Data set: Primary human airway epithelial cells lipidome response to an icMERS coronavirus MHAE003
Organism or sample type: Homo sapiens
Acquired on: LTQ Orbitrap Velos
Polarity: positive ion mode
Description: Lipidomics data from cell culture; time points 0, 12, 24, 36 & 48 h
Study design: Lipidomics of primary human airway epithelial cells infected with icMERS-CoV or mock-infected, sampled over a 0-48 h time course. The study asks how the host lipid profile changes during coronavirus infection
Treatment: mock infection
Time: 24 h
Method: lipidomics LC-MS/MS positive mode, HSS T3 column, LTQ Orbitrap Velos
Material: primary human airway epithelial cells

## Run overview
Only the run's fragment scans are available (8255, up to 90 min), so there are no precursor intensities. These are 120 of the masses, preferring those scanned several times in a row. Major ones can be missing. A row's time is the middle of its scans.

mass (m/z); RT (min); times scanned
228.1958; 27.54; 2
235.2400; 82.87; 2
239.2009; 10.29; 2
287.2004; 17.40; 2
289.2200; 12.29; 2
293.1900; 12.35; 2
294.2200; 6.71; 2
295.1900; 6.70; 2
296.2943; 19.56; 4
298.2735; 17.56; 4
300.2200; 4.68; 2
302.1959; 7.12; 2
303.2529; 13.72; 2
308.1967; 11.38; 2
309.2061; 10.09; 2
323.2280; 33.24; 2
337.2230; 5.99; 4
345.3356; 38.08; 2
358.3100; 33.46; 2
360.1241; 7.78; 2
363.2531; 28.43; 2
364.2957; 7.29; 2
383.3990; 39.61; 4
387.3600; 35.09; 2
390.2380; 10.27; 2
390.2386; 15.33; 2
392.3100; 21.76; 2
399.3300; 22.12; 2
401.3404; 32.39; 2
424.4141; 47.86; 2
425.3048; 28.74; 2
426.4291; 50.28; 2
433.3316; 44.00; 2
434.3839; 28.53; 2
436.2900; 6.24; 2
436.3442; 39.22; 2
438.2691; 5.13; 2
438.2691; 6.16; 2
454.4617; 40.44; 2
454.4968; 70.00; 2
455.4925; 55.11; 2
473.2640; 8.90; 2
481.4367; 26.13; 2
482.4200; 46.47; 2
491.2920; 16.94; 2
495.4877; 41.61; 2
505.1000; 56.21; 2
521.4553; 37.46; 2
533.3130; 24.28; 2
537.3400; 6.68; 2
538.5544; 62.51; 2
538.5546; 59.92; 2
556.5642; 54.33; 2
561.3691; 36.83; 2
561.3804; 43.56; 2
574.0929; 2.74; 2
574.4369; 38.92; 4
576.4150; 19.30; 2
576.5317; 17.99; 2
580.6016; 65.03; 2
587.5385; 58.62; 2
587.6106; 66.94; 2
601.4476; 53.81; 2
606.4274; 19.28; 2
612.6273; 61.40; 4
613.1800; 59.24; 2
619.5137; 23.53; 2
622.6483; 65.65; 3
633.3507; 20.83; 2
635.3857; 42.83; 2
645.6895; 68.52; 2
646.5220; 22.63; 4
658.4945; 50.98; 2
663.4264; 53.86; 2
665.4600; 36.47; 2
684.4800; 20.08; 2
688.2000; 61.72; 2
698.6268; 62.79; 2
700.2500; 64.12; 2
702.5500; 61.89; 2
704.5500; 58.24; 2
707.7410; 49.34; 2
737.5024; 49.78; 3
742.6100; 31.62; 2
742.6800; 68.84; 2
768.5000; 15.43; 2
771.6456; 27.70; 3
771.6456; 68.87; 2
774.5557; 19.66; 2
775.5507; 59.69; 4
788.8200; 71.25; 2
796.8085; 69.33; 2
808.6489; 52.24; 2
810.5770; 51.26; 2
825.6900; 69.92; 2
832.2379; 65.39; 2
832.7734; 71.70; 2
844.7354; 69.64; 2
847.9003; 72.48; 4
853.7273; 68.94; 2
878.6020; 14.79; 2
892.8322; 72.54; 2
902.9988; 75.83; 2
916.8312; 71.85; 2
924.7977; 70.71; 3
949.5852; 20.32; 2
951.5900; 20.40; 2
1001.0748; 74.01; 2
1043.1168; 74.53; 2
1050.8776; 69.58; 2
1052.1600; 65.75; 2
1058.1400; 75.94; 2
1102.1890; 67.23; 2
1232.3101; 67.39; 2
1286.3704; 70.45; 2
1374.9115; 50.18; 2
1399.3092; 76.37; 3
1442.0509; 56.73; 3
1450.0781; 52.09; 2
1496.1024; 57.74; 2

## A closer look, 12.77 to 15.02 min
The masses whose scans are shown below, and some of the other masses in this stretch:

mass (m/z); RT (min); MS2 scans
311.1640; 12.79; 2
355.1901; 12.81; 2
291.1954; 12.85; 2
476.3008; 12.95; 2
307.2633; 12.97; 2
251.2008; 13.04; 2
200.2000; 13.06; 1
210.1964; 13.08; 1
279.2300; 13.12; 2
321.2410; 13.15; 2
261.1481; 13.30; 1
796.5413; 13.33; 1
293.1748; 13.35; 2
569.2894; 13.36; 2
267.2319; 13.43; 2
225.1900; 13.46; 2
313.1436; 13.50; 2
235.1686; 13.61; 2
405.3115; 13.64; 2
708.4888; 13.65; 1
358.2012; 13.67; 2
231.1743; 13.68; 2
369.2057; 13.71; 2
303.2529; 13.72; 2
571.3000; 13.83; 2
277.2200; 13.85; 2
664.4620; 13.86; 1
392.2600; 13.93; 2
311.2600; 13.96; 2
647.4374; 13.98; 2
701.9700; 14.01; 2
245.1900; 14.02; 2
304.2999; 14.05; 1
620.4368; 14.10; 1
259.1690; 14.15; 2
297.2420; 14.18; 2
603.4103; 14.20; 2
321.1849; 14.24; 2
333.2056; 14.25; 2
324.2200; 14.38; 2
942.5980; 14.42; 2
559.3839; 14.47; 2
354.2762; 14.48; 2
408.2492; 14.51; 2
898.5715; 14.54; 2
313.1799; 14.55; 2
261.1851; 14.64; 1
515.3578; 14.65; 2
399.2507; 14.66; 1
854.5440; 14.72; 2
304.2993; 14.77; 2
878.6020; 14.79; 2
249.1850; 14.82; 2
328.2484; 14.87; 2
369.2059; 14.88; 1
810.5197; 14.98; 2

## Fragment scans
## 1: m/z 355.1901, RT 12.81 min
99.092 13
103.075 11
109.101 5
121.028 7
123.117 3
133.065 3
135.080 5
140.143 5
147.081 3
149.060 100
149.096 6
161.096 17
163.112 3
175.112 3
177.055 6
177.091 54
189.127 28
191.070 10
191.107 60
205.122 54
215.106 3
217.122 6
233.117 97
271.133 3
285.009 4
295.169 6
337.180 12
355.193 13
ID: The ion is C22H27O4+.

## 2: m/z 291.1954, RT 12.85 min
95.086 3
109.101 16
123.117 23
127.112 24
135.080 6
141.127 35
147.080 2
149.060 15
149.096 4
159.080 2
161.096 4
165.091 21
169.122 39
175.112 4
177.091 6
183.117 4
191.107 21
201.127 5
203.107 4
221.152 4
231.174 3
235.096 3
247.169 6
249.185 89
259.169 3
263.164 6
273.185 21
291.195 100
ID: The ion is C18H27O3+.

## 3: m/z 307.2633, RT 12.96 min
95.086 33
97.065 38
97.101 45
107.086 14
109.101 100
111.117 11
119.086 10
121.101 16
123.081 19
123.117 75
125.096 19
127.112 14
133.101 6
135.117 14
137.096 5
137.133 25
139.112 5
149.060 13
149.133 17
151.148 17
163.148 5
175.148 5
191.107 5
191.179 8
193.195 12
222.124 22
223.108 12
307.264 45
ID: Ion C20H35O2+, likely [M+H]+ of C20H34O2; structure open.

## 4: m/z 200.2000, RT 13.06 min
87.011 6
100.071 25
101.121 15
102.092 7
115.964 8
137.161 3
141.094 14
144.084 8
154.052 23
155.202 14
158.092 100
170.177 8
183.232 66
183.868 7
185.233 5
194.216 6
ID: Best ion formula, uncertain: C12H26NO+. Some main peaks are unassigned, so the spectrum may be mixed.

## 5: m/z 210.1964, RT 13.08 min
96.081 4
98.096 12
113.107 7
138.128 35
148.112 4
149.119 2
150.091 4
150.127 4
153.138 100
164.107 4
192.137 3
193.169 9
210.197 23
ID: Ion C12H24N3+, likely [M+H]+ of C12H23N3; structure open.

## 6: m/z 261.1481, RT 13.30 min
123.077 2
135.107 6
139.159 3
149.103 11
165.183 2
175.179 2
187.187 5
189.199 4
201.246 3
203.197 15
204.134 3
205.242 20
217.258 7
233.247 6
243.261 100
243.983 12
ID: Best ion formula, uncertain: C16H21O3+. This scan alone may not settle the call. Some main peaks are unassigned, so the spectrum may be mixed.

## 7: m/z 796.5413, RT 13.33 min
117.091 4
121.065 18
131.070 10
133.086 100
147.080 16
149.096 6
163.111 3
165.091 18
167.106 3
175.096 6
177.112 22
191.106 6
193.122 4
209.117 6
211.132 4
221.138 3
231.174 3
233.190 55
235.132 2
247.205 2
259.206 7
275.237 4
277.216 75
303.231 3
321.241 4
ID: Ion C40H78NO14+, likely [M+NH4]+ of C40H74O14; structure open.
Structure candidates for C40H74O14 [M+NH4]+, most likely first: Triton X-100.13, CC(C)(C)CC(C)(C)c1ccc(OCCOCCOCCOCCOCCOCCOCCOCCOCCOCCOCCOCCOCCO)cc1 0.46 | CCCCCCCCc1ccc(OCCOCCOCCOCCOCCOCCOCCOCCOCCOCCOCCOCCOCCO)cc1 0.13 | none of these 0.41

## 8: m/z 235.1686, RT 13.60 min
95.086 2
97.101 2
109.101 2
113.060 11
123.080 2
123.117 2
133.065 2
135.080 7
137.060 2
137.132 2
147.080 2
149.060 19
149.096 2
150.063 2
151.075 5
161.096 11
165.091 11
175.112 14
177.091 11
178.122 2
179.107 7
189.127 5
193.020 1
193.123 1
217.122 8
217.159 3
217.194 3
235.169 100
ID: Ion C15H23O2+, likely [M+H]+ of C15H22O2; structure open.

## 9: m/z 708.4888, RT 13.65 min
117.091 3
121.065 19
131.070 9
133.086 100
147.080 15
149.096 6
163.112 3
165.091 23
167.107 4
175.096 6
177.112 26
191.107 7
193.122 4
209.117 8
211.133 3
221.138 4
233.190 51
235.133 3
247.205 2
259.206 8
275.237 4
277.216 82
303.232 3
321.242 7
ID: Ion C36H70NO12+, likely [M+NH4]+ of C36H66O12; structure open.
Structure candidates for C36H66O12 [M+NH4]+, most likely first: Octoxynol-11, CC(C)(C)CC(C)(C)c1ccc(OCCOCCOCCOCCOCCOCCOCCOCCOCCOCCOCCO)cc1 0.44 | CCCCCCCCc1ccc(OCCOCCOCCOCCOCCOCCOCCOCCOCCOCCOCCO)cc1 0.20 | none of these 0.36

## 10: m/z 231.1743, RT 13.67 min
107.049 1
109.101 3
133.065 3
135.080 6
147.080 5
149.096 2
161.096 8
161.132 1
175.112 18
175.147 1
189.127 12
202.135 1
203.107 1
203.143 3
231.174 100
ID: The ion is C16H23O+.

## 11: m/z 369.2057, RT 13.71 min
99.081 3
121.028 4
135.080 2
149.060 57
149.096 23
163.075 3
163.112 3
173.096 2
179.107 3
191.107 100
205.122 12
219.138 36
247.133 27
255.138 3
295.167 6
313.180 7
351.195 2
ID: The ion is C23H29O4+. Class: Organooxygen compounds.

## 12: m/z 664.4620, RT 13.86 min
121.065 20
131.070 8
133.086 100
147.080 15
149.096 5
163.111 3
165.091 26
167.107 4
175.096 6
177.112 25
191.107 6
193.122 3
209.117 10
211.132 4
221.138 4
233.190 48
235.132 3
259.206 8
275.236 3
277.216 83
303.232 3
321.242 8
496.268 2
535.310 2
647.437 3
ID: Ion C34H66NO11+, likely [M+NH4]+ of C34H62O11; structure open. Class: Benzene and substituted derivatives.
Structure candidates for C34H62O11 [M+NH4]+, most likely first: Oxtoxynol-10, CC(C)(C)CC(C)(C)c1ccc(OCCOCCOCCOCCOCCOCCOCCOCCOCCOCCO)cc1 0.47 | CCCCCCCCc1ccc(OCCOCCOCCOCCOCCOCCOCCOCCOCCOCCO)cc1 0.09 | CCCCCC(C)(C)c1ccc(OCCOCCOCCOCCOCCOCCOCCOCCOCCOCCO)cc1 0.03 | none of these 0.41

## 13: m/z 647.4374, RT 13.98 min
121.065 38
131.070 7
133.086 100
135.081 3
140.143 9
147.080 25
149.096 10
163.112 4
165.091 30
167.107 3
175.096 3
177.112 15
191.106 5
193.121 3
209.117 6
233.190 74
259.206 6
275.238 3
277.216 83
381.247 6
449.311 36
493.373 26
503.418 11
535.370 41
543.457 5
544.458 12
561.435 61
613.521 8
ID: Ion C34H63O11+, likely [M+H]+ of C34H62O11; structure open.
Structure candidates for C34H62O11 [M+H]+, most likely first: Oxtoxynol-10, CC(C)(C)CC(C)(C)c1ccc(OCCOCCOCCOCCOCCOCCOCCOCCOCCOCCO)cc1 0.45 | CCCCCCCCc1ccc(OCCOCCOCCOCCOCCOCCOCCOCCOCCOCCO)cc1 0.10 | CC(C)(C)CC(C)(C)c1ccccc1OCCOCCOCCOCCOCCOCCOCCOCCOCCOCCO 0.04 | none of these 0.41

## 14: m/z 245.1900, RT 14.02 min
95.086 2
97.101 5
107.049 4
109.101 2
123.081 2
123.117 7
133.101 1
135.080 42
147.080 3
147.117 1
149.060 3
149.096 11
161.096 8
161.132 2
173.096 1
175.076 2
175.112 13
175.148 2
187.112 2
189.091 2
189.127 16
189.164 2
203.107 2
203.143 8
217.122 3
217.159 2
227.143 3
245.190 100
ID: The ion is C17H25O+.

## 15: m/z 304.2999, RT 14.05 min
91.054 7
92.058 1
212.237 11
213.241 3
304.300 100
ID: [M]+ of C21H38N: Benzododecinium, CCCCCCCCCCCC[N+](C)(C)Cc1ccccc1, or an isomer much like it. Class: Benzene and substituted derivatives.

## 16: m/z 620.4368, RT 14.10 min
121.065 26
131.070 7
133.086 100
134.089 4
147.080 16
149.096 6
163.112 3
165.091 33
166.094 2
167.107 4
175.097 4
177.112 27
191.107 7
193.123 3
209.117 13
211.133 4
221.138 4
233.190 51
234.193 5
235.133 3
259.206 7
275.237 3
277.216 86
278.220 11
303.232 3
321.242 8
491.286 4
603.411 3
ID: Ion C32H62NO10+, likely [M+NH4]+ of C32H58O10; structure open. Class: Benzene and substituted derivatives.
Structure candidates for C32H58O10 [M+NH4]+, most likely first: Igepal CA, CC(C)(C)CC(C)(C)c1ccc(OCCOCCOCCOCCOCCOCCOCCOCCOCCO)cc1 0.44 | CCCCCCCCc1ccc(OCCOCCOCCOCCOCCOCCOCCOCCOCCO)cc1 0.14 | none of these 0.42

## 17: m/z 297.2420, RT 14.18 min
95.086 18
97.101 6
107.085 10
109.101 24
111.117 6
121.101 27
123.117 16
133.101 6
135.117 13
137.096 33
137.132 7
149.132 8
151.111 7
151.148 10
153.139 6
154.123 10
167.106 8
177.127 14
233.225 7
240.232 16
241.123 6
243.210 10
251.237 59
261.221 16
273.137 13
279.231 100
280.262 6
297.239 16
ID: The ion is C18H33O3+.

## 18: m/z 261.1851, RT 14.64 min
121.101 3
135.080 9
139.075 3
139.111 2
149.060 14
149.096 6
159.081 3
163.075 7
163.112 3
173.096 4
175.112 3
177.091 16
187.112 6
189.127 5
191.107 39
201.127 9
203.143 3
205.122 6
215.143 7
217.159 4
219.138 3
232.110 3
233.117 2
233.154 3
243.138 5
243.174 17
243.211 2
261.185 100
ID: Ion C17H25O2+, likely [M+H]+ of C17H24O2; structure open.

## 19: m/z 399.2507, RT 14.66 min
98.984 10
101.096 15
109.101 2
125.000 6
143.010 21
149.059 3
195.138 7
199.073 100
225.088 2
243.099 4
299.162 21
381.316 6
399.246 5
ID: C18H39O7P, [M+H]+: Tri(butoxyethyl)phosphate or an isomer (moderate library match). CCCCOCCOP(=O)(OCCOCCCC)OCCOCCCC. Class: Organic acids and derivatives > Organic phosphoric acids and derivatives.

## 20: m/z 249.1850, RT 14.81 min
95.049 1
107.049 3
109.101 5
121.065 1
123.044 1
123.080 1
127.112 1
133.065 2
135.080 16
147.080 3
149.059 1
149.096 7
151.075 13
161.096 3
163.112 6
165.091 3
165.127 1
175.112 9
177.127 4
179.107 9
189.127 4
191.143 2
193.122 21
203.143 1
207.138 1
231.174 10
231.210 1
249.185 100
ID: The ion is C16H25O2+.

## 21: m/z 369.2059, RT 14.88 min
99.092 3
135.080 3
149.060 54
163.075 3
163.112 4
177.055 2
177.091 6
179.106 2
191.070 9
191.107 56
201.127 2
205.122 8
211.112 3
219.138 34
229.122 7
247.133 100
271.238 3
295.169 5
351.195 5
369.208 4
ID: The ion is C23H29O4+. Class: Organooxygen compounds.

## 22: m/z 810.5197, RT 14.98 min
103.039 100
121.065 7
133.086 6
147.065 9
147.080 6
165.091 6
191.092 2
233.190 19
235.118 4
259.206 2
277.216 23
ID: Ion C40H76NO15+, likely [M+NH4]+ of C40H72O15; structure open. Class: Benzene and substituted derivatives.
Structure candidates for C40H72O15 [M+NH4]+, most likely first: CCCCCCCCc1ccc(OCCOCCOCCOCCOCCOCCOCCOCCOCCOCCOCCOCCOCC(=O)O)cc1 0.25 | CC(C)(C)CC(C)(C)c1ccc(OCCOCCOCCOCCOCCOCCOCCOCCOCCOCCOCCOCCOCC(=O)O)cc1 (in silico) 0.13 | none of these 0.62

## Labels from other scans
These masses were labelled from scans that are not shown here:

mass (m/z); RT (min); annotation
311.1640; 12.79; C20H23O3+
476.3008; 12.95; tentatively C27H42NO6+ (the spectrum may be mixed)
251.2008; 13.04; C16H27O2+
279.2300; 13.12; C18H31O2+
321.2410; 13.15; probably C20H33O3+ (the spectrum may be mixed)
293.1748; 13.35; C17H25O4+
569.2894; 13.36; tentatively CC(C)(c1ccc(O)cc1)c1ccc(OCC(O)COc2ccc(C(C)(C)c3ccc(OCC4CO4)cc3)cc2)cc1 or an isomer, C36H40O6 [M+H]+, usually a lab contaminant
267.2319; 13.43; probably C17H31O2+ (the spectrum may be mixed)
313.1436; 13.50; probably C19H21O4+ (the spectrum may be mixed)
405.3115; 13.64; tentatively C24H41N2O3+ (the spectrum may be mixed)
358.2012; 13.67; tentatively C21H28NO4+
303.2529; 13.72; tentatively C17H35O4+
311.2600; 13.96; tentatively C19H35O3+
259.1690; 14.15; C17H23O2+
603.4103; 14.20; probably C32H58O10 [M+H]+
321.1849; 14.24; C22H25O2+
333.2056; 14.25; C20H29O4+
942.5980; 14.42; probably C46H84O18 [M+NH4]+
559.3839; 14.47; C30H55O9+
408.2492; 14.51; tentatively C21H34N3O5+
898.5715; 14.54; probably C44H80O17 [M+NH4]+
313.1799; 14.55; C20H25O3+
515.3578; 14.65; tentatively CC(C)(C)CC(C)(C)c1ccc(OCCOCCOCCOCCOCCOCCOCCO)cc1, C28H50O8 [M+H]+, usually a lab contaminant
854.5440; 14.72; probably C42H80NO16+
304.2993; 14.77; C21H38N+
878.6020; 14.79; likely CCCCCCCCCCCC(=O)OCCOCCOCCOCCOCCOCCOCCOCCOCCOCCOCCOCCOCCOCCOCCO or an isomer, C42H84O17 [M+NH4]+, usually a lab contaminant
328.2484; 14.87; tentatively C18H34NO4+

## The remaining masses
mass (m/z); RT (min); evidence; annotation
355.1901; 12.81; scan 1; C22H27O4+
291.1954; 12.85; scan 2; C18H27O3+
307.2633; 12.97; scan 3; probably C20H34O2 [M+H]+
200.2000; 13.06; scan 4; tentatively C12H26NO+ (the spectrum may be mixed)
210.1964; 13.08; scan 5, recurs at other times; probably C12H23N3 [M+H]+ (perhaps background, or a peak's tail)
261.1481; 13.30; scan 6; tentatively C16H21O3+ (the spectrum may be mixed)
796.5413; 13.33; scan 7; probably C40H74O14 [M+NH4]+
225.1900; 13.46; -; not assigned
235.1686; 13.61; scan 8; probably C15H22O2 [M+H]+
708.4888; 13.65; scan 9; probably C36H66O12 [M+NH4]+
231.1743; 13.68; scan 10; C16H23O+
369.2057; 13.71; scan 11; C23H29O4+
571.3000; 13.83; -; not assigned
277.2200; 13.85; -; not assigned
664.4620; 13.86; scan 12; probably C34H62O11 [M+NH4]+
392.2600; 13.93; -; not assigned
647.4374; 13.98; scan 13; probably C34H62O11 [M+H]+
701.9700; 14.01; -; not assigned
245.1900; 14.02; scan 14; C17H25O+
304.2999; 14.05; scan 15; Benzododecinium or an isomer, C21H38N [M]+, usually a lab contaminant
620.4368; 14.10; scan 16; probably C32H58O10 [M+NH4]+
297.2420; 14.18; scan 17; C18H33O3+
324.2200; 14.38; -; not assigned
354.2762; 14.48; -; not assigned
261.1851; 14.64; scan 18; probably C17H24O2 [M+H]+
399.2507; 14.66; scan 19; tentatively Tri(butoxyethyl)phosphate or an isomer, C18H39O7P [M+H]+, usually a lab contaminant
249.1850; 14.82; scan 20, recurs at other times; C16H25O2+ (perhaps background, or a peak's tail)
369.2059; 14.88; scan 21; C23H29O4+
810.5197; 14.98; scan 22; probably C40H72O15 [M+NH4]+, in a PEG-type series, so probably a contaminant